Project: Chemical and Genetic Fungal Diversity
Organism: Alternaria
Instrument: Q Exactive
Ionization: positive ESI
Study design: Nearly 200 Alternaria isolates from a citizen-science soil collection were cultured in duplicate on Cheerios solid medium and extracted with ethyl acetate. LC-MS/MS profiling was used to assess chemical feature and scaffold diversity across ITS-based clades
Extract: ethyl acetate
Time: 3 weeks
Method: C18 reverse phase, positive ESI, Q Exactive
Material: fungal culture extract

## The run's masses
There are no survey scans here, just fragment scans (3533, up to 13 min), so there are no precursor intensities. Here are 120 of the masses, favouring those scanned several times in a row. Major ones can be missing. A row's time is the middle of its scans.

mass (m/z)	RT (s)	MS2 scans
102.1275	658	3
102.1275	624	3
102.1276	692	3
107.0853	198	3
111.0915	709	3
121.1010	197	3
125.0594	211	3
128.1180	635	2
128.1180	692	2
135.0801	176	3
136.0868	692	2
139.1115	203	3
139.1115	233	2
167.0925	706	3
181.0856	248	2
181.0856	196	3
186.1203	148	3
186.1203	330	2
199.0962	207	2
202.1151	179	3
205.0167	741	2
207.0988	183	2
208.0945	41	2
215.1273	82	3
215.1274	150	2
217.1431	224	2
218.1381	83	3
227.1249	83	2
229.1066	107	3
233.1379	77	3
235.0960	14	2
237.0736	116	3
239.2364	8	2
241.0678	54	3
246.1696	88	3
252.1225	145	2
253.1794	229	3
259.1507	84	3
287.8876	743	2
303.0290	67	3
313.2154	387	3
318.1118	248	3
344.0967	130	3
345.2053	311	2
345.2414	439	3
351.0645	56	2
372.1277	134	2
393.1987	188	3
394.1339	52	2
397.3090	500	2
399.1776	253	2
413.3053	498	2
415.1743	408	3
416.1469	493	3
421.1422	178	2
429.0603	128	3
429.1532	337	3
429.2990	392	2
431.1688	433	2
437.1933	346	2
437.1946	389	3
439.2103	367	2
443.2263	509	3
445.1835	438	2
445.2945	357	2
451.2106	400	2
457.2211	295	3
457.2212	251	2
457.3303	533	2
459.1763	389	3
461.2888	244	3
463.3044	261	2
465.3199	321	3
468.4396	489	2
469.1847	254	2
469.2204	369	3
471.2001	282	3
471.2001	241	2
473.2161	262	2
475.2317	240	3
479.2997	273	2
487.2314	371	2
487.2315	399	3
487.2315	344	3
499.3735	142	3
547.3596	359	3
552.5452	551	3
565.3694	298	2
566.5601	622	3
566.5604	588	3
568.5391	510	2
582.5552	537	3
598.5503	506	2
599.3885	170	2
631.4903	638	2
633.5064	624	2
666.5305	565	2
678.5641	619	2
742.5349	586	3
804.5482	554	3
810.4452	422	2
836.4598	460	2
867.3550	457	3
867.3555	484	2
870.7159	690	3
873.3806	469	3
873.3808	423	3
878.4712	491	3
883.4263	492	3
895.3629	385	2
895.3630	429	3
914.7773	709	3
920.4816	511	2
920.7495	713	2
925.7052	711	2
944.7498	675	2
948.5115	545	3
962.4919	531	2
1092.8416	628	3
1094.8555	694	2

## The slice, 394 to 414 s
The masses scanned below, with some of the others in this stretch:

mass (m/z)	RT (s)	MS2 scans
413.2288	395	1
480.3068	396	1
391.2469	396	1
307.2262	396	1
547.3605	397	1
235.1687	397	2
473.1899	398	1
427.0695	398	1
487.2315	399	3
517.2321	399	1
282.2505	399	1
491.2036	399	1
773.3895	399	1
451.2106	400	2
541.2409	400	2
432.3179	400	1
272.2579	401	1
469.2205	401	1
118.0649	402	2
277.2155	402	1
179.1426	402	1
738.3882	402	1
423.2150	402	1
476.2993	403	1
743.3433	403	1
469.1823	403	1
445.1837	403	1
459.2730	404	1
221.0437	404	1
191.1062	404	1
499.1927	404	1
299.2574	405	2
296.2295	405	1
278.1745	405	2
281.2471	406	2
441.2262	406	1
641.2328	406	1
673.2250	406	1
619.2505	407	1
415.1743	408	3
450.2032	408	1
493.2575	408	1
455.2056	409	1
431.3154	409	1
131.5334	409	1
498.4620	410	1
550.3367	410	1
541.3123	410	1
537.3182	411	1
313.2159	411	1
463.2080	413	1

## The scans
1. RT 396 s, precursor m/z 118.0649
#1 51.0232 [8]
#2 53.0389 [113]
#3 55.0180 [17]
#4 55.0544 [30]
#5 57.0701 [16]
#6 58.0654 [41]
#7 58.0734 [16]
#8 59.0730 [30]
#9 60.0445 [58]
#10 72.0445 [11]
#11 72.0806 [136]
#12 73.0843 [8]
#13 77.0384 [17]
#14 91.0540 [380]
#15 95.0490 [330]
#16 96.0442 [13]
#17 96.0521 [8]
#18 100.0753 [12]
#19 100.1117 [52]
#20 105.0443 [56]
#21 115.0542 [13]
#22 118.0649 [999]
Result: Ion formula C8H8N+; adduct and structure open. This scan alone may not settle the call.

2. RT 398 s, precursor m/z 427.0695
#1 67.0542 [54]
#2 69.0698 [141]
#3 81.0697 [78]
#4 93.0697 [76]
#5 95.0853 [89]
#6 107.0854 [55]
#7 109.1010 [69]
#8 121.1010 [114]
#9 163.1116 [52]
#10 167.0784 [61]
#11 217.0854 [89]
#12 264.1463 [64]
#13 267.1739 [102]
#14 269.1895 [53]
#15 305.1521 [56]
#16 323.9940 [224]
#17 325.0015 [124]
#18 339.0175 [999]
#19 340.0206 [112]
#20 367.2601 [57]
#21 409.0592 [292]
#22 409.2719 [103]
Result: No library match. Ranked ion formulas (unconfirmed): C19H15N4O6S+, score 0.39. Neutral losses: H2O to 409.0592. By mass alone: 163.1116 C11H15O+, 109.1010 C8H13+, 107.0854 C8H11+, 95.0853 C7H11+, 93.0697 C7H9+, 81.0697 C6H9+, 69.0698 C5H9+, 67.0542 C5H7+.

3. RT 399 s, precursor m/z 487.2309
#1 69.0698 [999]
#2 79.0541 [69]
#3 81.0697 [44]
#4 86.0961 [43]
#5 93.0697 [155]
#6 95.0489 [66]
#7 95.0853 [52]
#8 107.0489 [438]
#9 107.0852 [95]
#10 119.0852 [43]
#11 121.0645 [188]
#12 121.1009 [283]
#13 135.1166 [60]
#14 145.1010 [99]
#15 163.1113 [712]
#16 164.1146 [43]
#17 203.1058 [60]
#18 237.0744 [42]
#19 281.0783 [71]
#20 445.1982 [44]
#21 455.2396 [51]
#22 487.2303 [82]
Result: Tentative composition C27H35O8+.
Fragment ions:
- 69.0698: C5H9+
- 79.0541: C6H7+
- 81.0697: C6H9+
- 93.0697: C7H9+
- 95.0489: C6H7O+
- 95.0853: C7H11+
- 107.0489: C7H7O+
- 107.0852: C8H11+
- 119.0852: C9H11+
- 121.0645: C8H9O+
- 135.1166: C10H15+
- 145.1010: C11H13+
- 163.1113: C11H15O+
- 203.1058: C13H15O2+
- 237.0744: C12H13O5+
- 487.2303: precursor

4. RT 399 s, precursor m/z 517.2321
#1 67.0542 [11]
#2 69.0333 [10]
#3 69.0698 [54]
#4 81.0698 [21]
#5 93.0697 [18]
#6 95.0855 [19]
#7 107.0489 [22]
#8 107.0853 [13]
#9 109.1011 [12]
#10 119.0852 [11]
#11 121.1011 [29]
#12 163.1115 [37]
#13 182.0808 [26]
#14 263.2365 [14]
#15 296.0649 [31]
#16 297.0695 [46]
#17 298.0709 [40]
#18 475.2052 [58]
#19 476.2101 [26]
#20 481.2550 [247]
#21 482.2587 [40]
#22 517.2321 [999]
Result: C27H39ClNaO6+; most likely C27H39ClO6 as [M+Na]+. No structure assigned. This scan alone may not settle the call.
Fragment ions:
- 67.0542: C5H7+
- 69.0333: C4H5O+
- 69.0698: C5H9+
- 81.0698: C6H9+
- 93.0697: C7H9+
- 95.0855: C7H11+
- 107.0489: C7H7O+
- 107.0853: C8H11+
- 109.1011: C8H13+
- 119.0852: C9H11+
- 163.1115: C11H15O+
- 263.2365: C18H31O+
- 481.2550: C27H38NaO6+ loss of HCl
- 517.2321: precursor

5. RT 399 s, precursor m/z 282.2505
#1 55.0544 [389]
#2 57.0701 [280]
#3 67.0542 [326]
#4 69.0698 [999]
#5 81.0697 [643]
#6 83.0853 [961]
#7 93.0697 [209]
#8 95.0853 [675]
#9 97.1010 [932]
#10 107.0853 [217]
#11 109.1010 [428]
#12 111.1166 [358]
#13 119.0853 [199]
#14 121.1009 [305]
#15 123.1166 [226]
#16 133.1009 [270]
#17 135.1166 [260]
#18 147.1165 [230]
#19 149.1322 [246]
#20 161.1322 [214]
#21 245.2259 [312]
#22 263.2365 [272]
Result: Ion formula C18H33O2+; adduct and structure open. What was isolated is the M+1 isotope of that ion.

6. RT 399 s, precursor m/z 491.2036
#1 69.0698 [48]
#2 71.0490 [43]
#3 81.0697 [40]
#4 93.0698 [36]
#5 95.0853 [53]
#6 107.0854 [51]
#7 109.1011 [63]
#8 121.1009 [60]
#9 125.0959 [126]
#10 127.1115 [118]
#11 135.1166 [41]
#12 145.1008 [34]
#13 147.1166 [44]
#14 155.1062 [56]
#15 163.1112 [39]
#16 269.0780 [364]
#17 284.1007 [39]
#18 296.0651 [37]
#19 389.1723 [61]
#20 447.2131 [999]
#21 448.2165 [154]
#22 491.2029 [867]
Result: C27H32NaO7+; most likely C27H32O7 as [M+Na]+. No structure assigned.
Fragment ions:
- 69.0698: C5H9+
- 71.0490: C4H7O+
- 81.0697: C6H9+
- 95.0853: C7H11+
- 107.0854: C8H11+
- 109.1011: C8H13+
- 125.0959: C8H13O+
- 127.1115: C8H15O+
- 135.1166: C10H15+
- 147.1166: C11H15+
- 155.1062: C9H15O2+
- 269.0780: C14H14NaO4+
- 389.1723: C23H26NaO4+
- 447.2131: C26H32NaO5+ loss of CO2
- 491.2029: precursor

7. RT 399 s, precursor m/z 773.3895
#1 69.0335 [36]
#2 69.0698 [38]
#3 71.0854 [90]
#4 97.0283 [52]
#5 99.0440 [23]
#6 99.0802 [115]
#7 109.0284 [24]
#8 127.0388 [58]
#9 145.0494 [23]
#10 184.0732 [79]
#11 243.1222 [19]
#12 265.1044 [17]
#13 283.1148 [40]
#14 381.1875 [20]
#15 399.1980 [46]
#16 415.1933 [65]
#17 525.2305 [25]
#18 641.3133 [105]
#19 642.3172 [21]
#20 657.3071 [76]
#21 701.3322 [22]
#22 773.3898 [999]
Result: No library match. No formula scored well. By mass alone: 145.0494 C6H9O4+, 127.0388 C6H7O3+, 109.0284 C6H5O2+, 99.0802 C6H11O+, 99.0440 C5H7O2+, 97.0283 C5H5O2+, 71.0854 C5H11+, 69.0698 C5H9+, 69.0335 C4H5O+.

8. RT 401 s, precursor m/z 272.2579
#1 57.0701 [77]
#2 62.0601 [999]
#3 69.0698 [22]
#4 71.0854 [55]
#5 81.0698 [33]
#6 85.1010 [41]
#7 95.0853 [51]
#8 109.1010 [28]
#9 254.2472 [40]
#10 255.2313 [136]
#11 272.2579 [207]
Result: [M+H]+ of NAE 14:0, C16H33NO2 (rule-based lipid annotation).
Fragment ions:
- 57.0701: C4H9+
- 62.0601: C2H8NO+
- 71.0854: C5H11+
- 85.1010: C6H13+
- 95.0853: C7H11+
- 255.2313: C16H31O2+ loss of NH3
- 272.2579: precursor

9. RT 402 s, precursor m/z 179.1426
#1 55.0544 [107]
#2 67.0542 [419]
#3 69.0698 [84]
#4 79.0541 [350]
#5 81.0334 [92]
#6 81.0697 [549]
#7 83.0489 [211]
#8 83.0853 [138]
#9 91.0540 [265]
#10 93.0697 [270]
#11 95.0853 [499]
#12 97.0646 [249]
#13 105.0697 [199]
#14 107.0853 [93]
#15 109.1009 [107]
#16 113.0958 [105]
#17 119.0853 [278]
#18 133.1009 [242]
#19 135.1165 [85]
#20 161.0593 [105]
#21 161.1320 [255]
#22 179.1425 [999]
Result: Ion formula C12H19O+; adduct and structure open.
Fragment ions:
- 55.0544: C4H7+
- 67.0542: C5H7+
- 69.0698: C5H9+
- 79.0541: C6H7+
- 81.0334: C5H5O+ loss of C7H14
- 81.0697: C6H9+ loss of C6H10O
- 83.0489: C5H7O+ loss of C7H12
- 83.0853: C6H11+ loss of C6H8O
- 91.0540: C7H7+ loss of C5H12O
- 93.0697: C7H9+ loss of C5H10O
- 95.0853: C7H11+ loss of C5H8O
- 97.0646: C6H9O+ loss of C6H10
- 105.0697: C8H9+ loss of C4H10O
- 107.0853: C8H11+ loss of C4H8O
- 109.1009: C8H13+ loss of C4H6O
- 113.0958: C7H13O+ loss of C5H6
- 119.0853: C9H11+ loss of C3H8O
- 133.1009: C10H13+ loss of C2H6O
- 135.1165: C10H15+ loss of C2H4O
- 161.1320: C12H17+ loss of H2O
- 179.1425: precursor

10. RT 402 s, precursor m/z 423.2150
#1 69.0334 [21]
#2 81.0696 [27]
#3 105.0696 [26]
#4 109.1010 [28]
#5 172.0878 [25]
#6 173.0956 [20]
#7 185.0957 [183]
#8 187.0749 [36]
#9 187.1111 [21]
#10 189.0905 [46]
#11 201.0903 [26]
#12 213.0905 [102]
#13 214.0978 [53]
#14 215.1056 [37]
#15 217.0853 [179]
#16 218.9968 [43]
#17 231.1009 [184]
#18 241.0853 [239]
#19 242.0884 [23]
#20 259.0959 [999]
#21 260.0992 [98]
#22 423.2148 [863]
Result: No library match. Ranked ion formulas (unconfirmed): C26H31O5+, score 0.82; C18H35N2O7S+, score 0.17. If C26H31O5+: peaks explained: 259.0959 C15H15O4+, 241.0853 C15H13O3+, 231.1009 C14H15O3+, 217.0853 C13H13O3+, 213.0905 C14H13O2+, 189.0905 C12H13O2+, 185.0957 C13H13O+.

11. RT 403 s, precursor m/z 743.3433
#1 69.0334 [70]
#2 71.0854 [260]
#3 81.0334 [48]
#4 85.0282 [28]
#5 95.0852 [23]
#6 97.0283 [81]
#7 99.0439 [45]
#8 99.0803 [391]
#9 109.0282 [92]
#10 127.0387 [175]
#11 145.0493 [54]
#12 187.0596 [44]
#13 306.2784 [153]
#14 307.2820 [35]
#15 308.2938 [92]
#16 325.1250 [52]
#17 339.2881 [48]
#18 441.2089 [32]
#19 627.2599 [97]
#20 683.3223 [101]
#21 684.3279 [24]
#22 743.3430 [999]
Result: C34H56NaO16+; most likely C34H56O16 as [M+Na]+. No structure assigned. Class: Saccharolipids.
Fragment ions:
- 69.0334: C4H5O+
- 71.0854: C5H11+
- 81.0334: C5H5O+
- 85.0282: C4H5O2+
- 95.0852: C7H11+
- 97.0283: C5H5O2+
- 99.0439: C5H7O2+
- 99.0803: C6H11O+
- 109.0282: C6H5O2+
- 127.0387: C6H7O3+
- 145.0493: C6H9O4+
- 187.0596: C8H11O5+
- 325.1250: C14H22NaO7+
- 339.2881: C21H39O3+
- 441.2089: C20H34NaO9+
- 627.2599: C28H44NaO14+
- 683.3223: C32H52NaO14+ loss of C2H4O2
- 743.3430: precursor

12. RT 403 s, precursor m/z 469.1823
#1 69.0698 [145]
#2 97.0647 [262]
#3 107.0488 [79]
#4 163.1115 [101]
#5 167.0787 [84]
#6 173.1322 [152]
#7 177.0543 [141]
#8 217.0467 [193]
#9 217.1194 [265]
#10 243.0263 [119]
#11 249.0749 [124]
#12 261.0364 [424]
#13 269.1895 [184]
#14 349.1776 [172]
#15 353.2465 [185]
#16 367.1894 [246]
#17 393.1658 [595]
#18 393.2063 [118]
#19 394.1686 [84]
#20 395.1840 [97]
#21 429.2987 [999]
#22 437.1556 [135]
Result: C24H30NaO8+; most likely C24H30O8 as [M+Na]+. No structure assigned.
Fragment ions:
- 69.0698: C5H9+
- 97.0647: C6H9O+
- 107.0488: C7H7O+
- 163.1115: C11H15O+
- 173.1322: C13H17+
- 177.0543: C10H9O3+
- 217.0467: C10H10NaO4+
- 217.1194: C12H18NaO2+
- 243.0263: C11H8NaO5+
- 249.0749: C13H13O5+
- 261.0364: C11H10NaO6+
- 269.1895: C19H25O+
- 349.1776: C21H26NaO3+
- 367.1894: C23H27O4+
- 393.1658: C22H26NaO5+ loss of C2H4O3
- 395.1840: C24H27O5+
- 437.1556: C23H26NaO7+ loss of CH4O

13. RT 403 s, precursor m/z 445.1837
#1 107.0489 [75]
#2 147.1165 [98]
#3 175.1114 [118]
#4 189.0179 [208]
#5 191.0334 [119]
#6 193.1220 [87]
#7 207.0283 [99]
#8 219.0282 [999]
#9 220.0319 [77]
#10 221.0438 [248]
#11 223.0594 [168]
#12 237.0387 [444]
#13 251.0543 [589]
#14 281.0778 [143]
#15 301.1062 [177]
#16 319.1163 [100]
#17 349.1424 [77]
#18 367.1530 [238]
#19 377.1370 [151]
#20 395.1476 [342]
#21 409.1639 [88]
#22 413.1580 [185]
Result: Ion formula C24H29O8+; adduct and structure open.
Fragment ions:
- 107.0489: C7H7O+
- 147.1165: C11H15+
- 175.1114: C12H15O+
- 191.0334: C10H7O4+
- 193.1220: C12H17O2+
- 207.0283: C10H7O5+
- 219.0282: C11H7O5+
- 221.0438: C11H9O5+
- 223.0594: C11H11O5+
- 237.0387: C11H9O6+
- 251.0543: C12H11O6+
- 301.1062: C17H17O5+
- 319.1163: C17H19O6+
- 349.1424: C22H21O4+
- 367.1530: C22H23O5+ loss of C2H6O3
- 377.1370: C23H21O5+
- 395.1476: C23H23O6+
- 409.1639: C24H25O6+ loss of 2 H2O
- 413.1580: C23H25O7+ loss of CH4O

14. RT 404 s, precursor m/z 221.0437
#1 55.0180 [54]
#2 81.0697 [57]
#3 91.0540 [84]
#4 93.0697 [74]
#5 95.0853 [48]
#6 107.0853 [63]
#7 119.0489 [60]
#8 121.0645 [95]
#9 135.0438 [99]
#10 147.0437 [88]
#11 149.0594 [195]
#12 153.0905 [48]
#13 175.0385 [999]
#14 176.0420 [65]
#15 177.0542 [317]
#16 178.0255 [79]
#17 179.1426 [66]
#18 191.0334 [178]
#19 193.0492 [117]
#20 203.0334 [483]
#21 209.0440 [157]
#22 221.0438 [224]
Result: Ion formula C11H9O5+; adduct and structure open.
Fragment ions:
- 55.0180: C3H3O+
- 91.0540: C7H7+
- 119.0489: C8H7O+
- 121.0645: C8H9O+ loss of C3O4
- 135.0438: C8H7O2+ loss of C3H2O3
- 147.0437: C9H7O2+ loss of C2H2O3
- 149.0594: C9H9O2+ loss of C2O3
- 175.0385: C10H7O3+ loss of CH2O2
- 177.0542: C10H9O3+ loss of CO2
- 191.0334: C10H7O4+ loss of CH2O
- 193.0492: C10H9O4+ loss of CO
- 203.0334: C11H7O4+ loss of H2O
- 221.0438: precursor

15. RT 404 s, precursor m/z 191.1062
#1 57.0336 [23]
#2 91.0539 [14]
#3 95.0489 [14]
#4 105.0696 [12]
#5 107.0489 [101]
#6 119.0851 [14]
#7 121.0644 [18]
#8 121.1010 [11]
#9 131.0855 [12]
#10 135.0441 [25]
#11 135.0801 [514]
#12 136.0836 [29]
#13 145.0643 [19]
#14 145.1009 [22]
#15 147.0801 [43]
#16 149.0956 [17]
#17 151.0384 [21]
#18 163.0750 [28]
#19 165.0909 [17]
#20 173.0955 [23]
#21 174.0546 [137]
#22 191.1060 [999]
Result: Ion formula C12H15O2+; adduct and structure open.
Fragment ions:
- 57.0336: C3H5O+
- 107.0489: C7H7O+ loss of C5H8O
- 135.0441: C8H7O2+ loss of C4H8
- 135.0801: C9H11O+ loss of C3H4O
- 145.1009: C11H13+ loss of CH2O2
- 147.0801: C10H11O+ loss of C2H4O
- 163.0750: C10H11O2+ loss of C2H4
- 173.0955: C12H13O+ loss of H2O
- 191.1060: precursor

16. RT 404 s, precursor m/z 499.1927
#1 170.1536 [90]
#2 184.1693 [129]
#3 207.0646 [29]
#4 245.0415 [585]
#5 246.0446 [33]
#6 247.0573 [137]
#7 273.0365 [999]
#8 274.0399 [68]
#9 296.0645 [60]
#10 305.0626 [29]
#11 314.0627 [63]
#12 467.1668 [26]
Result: C25H32NaO9+; most likely C25H32O9 as [M+Na]+. No structure assigned.
Fragment ions:
- 245.0415: C11H10NaO5+
- 247.0573: C11H12NaO5+
- 273.0365: C12H10NaO6+

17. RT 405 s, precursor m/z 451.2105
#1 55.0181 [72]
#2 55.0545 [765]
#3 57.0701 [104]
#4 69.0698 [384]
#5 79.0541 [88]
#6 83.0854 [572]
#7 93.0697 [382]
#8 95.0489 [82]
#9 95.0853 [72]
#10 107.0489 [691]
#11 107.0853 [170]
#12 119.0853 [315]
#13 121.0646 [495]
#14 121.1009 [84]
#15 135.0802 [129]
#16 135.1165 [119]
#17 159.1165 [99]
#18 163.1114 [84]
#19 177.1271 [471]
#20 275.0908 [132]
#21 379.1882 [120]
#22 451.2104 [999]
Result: Tentative composition C27H31O6+.
Fragment ions:
- 55.0181: C3H3O+
- 55.0545: C4H7+
- 57.0701: C4H9+
- 69.0698: C5H9+
- 79.0541: C6H7+
- 83.0854: C6H11+
- 93.0697: C7H9+
- 95.0489: C6H7O+
- 95.0853: C7H11+
- 107.0489: C7H7O+
- 107.0853: C8H11+
- 119.0853: C9H11+
- 121.0646: C8H9O+
- 135.0802: C9H11O+
- 135.1165: C10H15+
- 159.1165: C12H15+
- 163.1114: C11H15O+
- 177.1271: C12H17O+
- 275.0908: C15H15O5+
- 451.2104: precursor

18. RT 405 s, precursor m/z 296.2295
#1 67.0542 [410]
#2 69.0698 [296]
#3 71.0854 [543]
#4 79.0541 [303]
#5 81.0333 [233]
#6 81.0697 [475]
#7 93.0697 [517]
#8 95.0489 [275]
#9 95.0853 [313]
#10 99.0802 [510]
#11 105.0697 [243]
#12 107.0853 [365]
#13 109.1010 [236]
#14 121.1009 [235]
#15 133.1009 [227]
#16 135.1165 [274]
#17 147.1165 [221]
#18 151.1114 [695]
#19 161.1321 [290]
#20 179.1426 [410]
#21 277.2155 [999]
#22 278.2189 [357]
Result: A weak lead: FA 18:3;O, C18H30O3, [M+H]+. What was isolated is the M+1 isotope of that ion.

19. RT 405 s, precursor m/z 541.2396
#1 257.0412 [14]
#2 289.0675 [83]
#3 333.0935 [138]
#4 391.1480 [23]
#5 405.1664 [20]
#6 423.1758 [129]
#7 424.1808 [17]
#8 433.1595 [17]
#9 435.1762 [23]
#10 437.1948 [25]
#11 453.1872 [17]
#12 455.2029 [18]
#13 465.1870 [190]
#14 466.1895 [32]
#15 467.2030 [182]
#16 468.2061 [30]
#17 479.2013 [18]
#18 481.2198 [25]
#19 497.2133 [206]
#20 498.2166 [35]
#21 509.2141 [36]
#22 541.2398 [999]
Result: C28H38NaO9+; most likely C28H38O9 as [M+Na]+. No structure assigned.
Fragment ions:
- 257.0412: C12H10NaO5+
- 289.0675: C13H14NaO6+
- 333.0935: C15H18NaO7+
- 405.1664: C23H26NaO5+
- 423.1758: C23H28NaO6+
- 435.1762: C24H28NaO6+
- 437.1948: C26H29O6+
- 453.1872: C24H30NaO7+ loss of C4H8O2
- 455.2029: C24H32NaO7+ loss of C4H6O2
- 465.1870: C25H30NaO7+ loss of C3H8O2
- 467.2030: C25H32NaO7+ loss of C3H6O2
- 481.2198: C26H34NaO7+ loss of C2H4O2
- 497.2133: C26H34NaO8+ loss of C2H4O
- 509.2141: C27H34NaO8+ loss of CH4O
- 541.2398: precursor

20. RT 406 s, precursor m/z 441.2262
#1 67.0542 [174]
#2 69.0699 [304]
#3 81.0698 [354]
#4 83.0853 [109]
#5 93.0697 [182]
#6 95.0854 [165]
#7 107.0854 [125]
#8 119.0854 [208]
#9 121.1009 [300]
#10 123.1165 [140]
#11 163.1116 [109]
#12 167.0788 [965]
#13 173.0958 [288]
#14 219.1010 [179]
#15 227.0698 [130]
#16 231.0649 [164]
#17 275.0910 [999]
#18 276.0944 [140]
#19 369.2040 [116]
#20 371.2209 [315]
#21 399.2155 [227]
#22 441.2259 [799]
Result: Tentative composition C26H33O6+.
Fragment ions:
- 67.0542: C5H7+
- 69.0699: C5H9+
- 81.0698: C6H9+
- 83.0853: C6H11+
- 93.0697: C7H9+
- 95.0854: C7H11+
- 107.0854: C8H11+
- 119.0854: C9H11+
- 123.1165: C9H15+
- 163.1116: C11H15O+
- 173.0958: C12H13O+
- 219.1010: C13H15O3+
- 227.0698: C14H11O3+
- 231.0649: C13H11O4+
- 275.0910: C15H15O5+
- 369.2040: C23H29O4+ loss of C3H4O2
- 371.2209: C23H31O4+ loss of C3H2O2
- 399.2155: C24H31O5+ loss of C2H2O
- 441.2259: precursor

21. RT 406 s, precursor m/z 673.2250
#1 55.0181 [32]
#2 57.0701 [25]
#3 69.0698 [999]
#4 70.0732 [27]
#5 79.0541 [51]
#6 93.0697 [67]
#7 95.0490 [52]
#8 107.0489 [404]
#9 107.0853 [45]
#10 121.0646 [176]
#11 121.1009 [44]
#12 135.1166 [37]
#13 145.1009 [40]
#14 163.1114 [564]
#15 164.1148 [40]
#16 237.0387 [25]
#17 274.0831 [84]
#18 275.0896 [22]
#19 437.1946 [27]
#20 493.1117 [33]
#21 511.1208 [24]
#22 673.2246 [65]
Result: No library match. Ranked ion formulas (unconfirmed): C37H37O12+, score 0.23. By mass alone: 163.1114 C11H15O+, 121.0646 C8H9O+, 107.0489 C7H7O+, 95.0490 C6H7O+, 93.0697 C7H9+, 79.0541 C6H7+, 69.0698 C5H9+.

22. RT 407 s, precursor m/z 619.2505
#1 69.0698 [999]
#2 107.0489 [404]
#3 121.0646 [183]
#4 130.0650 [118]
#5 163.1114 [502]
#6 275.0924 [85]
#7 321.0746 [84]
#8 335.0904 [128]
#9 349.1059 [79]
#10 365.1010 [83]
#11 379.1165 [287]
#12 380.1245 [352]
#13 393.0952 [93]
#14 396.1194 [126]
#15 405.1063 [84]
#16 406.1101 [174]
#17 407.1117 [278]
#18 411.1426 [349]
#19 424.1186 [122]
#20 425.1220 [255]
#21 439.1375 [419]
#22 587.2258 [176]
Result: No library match. No formula scored well. Neutral losses: CH4O to 587.2258. By mass alone: 163.1114 C11H15O+, 130.0650 C9H8N+, 121.0646 C8H9O+, 107.0489 C7H7O+, 69.0698 C5H9+.

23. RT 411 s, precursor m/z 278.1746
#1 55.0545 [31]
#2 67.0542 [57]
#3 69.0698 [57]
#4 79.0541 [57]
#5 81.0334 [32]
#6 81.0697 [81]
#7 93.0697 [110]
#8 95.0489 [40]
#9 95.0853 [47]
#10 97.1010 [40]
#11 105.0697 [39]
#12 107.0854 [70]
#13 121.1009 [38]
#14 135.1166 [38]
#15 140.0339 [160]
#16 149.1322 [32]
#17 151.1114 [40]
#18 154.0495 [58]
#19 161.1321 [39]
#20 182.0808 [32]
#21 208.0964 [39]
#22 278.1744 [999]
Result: C16H24NO3+; most likely C16H23NO3 as [M+H]+. No structure assigned.
Fragment ions:
- 55.0545: C4H7+
- 67.0542: C5H7+
- 69.0698: C5H9+
- 79.0541: C6H7+
- 81.0334: C5H5O+
- 81.0697: C6H9+
- 93.0697: C7H9+
- 95.0489: C6H7O+
- 95.0853: C7H11+
- 97.1010: C7H13+
- 105.0697: C8H9+
- 107.0854: C8H11+
- 135.1166: C10H15+
- 140.0339: C6H6NO3+
- 149.1322: C11H17+
- 151.1114: C10H15O+
- 154.0495: C7H8NO3+
- 161.1321: C12H17+
- 182.0808: C9H12NO3+ loss of C7H12
- 208.0964: C11H14NO3+ loss of C5H10
- 278.1744: precursor

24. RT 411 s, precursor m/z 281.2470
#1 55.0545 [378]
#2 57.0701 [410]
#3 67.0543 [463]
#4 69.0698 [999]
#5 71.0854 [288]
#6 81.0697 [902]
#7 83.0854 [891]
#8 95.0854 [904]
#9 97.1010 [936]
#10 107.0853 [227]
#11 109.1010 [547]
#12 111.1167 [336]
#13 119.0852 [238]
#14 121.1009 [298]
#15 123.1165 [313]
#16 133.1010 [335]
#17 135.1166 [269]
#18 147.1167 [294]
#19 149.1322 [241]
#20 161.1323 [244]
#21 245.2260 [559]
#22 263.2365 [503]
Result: Ion formula C18H33O2+; adduct and structure open. Class: Fatty Acyls.
Fragment ions:
- 55.0545: C4H7+
- 57.0701: C4H9+
- 67.0543: C5H7+
- 69.0698: C5H9+
- 71.0854: C5H11+
- 81.0697: C6H9+
- 83.0854: C6H11+
- 95.0854: C7H11+
- 97.1010: C7H13+
- 107.0853: C8H11+
- 109.1010: C8H13+
- 111.1167: C8H15+
- 119.0852: C9H11+
- 123.1165: C9H15+
- 133.1010: C10H13+
- 135.1166: C10H15+
- 147.1167: C11H15+
- 149.1322: C11H17+
- 245.2260: C18H29+ loss of 2 H2O
- 263.2365: C18H31O+ loss of H2O

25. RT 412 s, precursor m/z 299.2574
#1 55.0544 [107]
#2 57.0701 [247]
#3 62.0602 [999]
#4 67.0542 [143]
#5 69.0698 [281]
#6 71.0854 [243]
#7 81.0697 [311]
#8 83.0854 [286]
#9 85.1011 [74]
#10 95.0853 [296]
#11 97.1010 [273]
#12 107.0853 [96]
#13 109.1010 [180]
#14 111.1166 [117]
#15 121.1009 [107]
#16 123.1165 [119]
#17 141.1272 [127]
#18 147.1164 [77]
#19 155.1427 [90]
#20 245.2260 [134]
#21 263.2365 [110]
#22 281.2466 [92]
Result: C18H35O3+; most likely C18H34O3 as [M+H]+. No structure assigned. Class: Fatty Acyls.
Fragment ions:
- 55.0544: C4H7+
- 57.0701: C4H9+
- 67.0542: C5H7+
- 69.0698: C5H9+
- 71.0854: C5H11+
- 81.0697: C6H9+
- 83.0854: C6H11+
- 85.1011: C6H13+
- 95.0853: C7H11+
- 97.1010: C7H13+
- 107.0853: C8H11+
- 109.1010: C8H13+
- 111.1166: C8H15+
- 123.1165: C9H15+
- 141.1272: C9H17O+
- 147.1164: C11H15+
- 155.1427: C10H19O+
- 245.2260: C18H29+ loss of 3 H2O
- 263.2365: C18H31O+ loss of 2 H2O
- 281.2466: C18H33O2+ loss of H2O
Candidates for C18H34O3 [M+H]+, with the chance of each:
- 9-Oxooctadecanoic acid, CCCCCCCCCC(=O)CCCCCCCC(=O)O, p=0.46
- 10-Oxooctadecanoic acid, CCCCCCCCC(=O)CCCCCCCCC(=O)O, p=0.05
- FA 18:1+1O, CCCCCCCCC1OC1CCCCCCCC(=O)O, p=0.04
- not listed, p=0.45

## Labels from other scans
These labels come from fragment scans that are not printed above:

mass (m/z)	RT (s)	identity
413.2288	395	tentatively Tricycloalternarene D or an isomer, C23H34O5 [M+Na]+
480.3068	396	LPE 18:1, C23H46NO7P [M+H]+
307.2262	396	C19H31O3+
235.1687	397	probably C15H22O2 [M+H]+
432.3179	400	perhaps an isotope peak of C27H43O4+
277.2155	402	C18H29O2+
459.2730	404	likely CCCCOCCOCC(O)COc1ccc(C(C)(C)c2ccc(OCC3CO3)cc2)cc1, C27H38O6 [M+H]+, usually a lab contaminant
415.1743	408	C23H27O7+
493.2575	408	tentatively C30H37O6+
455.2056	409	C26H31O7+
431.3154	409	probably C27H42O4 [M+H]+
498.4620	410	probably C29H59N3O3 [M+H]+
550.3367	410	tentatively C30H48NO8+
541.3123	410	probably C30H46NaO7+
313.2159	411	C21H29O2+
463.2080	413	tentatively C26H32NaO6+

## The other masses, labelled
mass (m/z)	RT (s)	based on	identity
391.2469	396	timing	probably [M+H]+ of the molecule that gives 413.2288 (tentatively Tricycloalternarene D or an isomer)
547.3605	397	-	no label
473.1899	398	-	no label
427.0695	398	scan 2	no label
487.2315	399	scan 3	tentatively C27H35O8+
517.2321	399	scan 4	probably C27H39ClO6 [M+Na]+
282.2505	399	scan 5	perhaps an isotope peak of C18H33O2+
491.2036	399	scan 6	probably C27H32O7 [M+Na]+
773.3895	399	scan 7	no label
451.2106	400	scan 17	tentatively C27H31O6+
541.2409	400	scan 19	probably C28H38O9 [M+Na]+
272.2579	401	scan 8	NAE 14:0, C16H33NO2 [M+H]+
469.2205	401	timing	probably [M+H]+ of the molecule that gives 491.2036 (C27H32O7)
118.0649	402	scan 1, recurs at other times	probably C8H8N+ (perhaps background, or a peak's tail)
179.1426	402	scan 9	C12H19O+
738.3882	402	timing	probably [M+NH4]+ of the molecule that gives 743.3433 (C34H56O16)
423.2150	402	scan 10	no label
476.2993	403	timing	probably [M+NH4]+ of the molecule that gives 459.2730 (C27H38O6), usually a lab contaminant
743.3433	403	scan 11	probably C34H56O16 [M+Na]+
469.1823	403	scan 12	probably C24H30O8 [M+Na]+
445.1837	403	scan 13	C24H29O8+
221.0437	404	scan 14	C11H9O5+
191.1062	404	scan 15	C12H15O2+
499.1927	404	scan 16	probably C25H32O9 [M+Na]+
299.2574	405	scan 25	probably C18H34O3 [M+H]+
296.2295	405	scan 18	perhaps an isotope peak of C18H31O3+
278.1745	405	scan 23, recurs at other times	probably C16H23NO3 [M+H]+ (perhaps background, or a peak's tail)
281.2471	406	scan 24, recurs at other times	C18H33O2+ (perhaps background, or a peak's tail)
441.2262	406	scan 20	tentatively C26H33O6+
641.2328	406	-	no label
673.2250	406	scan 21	no label
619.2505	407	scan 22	no label
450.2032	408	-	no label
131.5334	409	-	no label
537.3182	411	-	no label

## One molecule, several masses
- At 395 s, 2 masses probably come from one molecule, tentatively Tricycloalternarene D or an isomer (C23H34O5): 413.2288 [M+Na]+ and 391.2469 [M+H]+.
- At 399 s, 2 masses probably come from one molecule, C27H32O7: 491.2036 [M+Na]+ and 469.2205 [M+H]+.
- At 403 s, 2 masses probably come from one molecule, C34H56O16: 743.3433 [M+Na]+ and 738.3882 [M+NH4]+.
- At 404 s, 2 masses probably come from one molecule, likely CCCCOCCOCC(O)COc1ccc(C(C)(C)c2ccc(OCC3CO3)cc2)cc1 (C27H38O6), usually a lab contaminant: 459.2730 [M+H]+ and 476.2993 [M+NH4]+.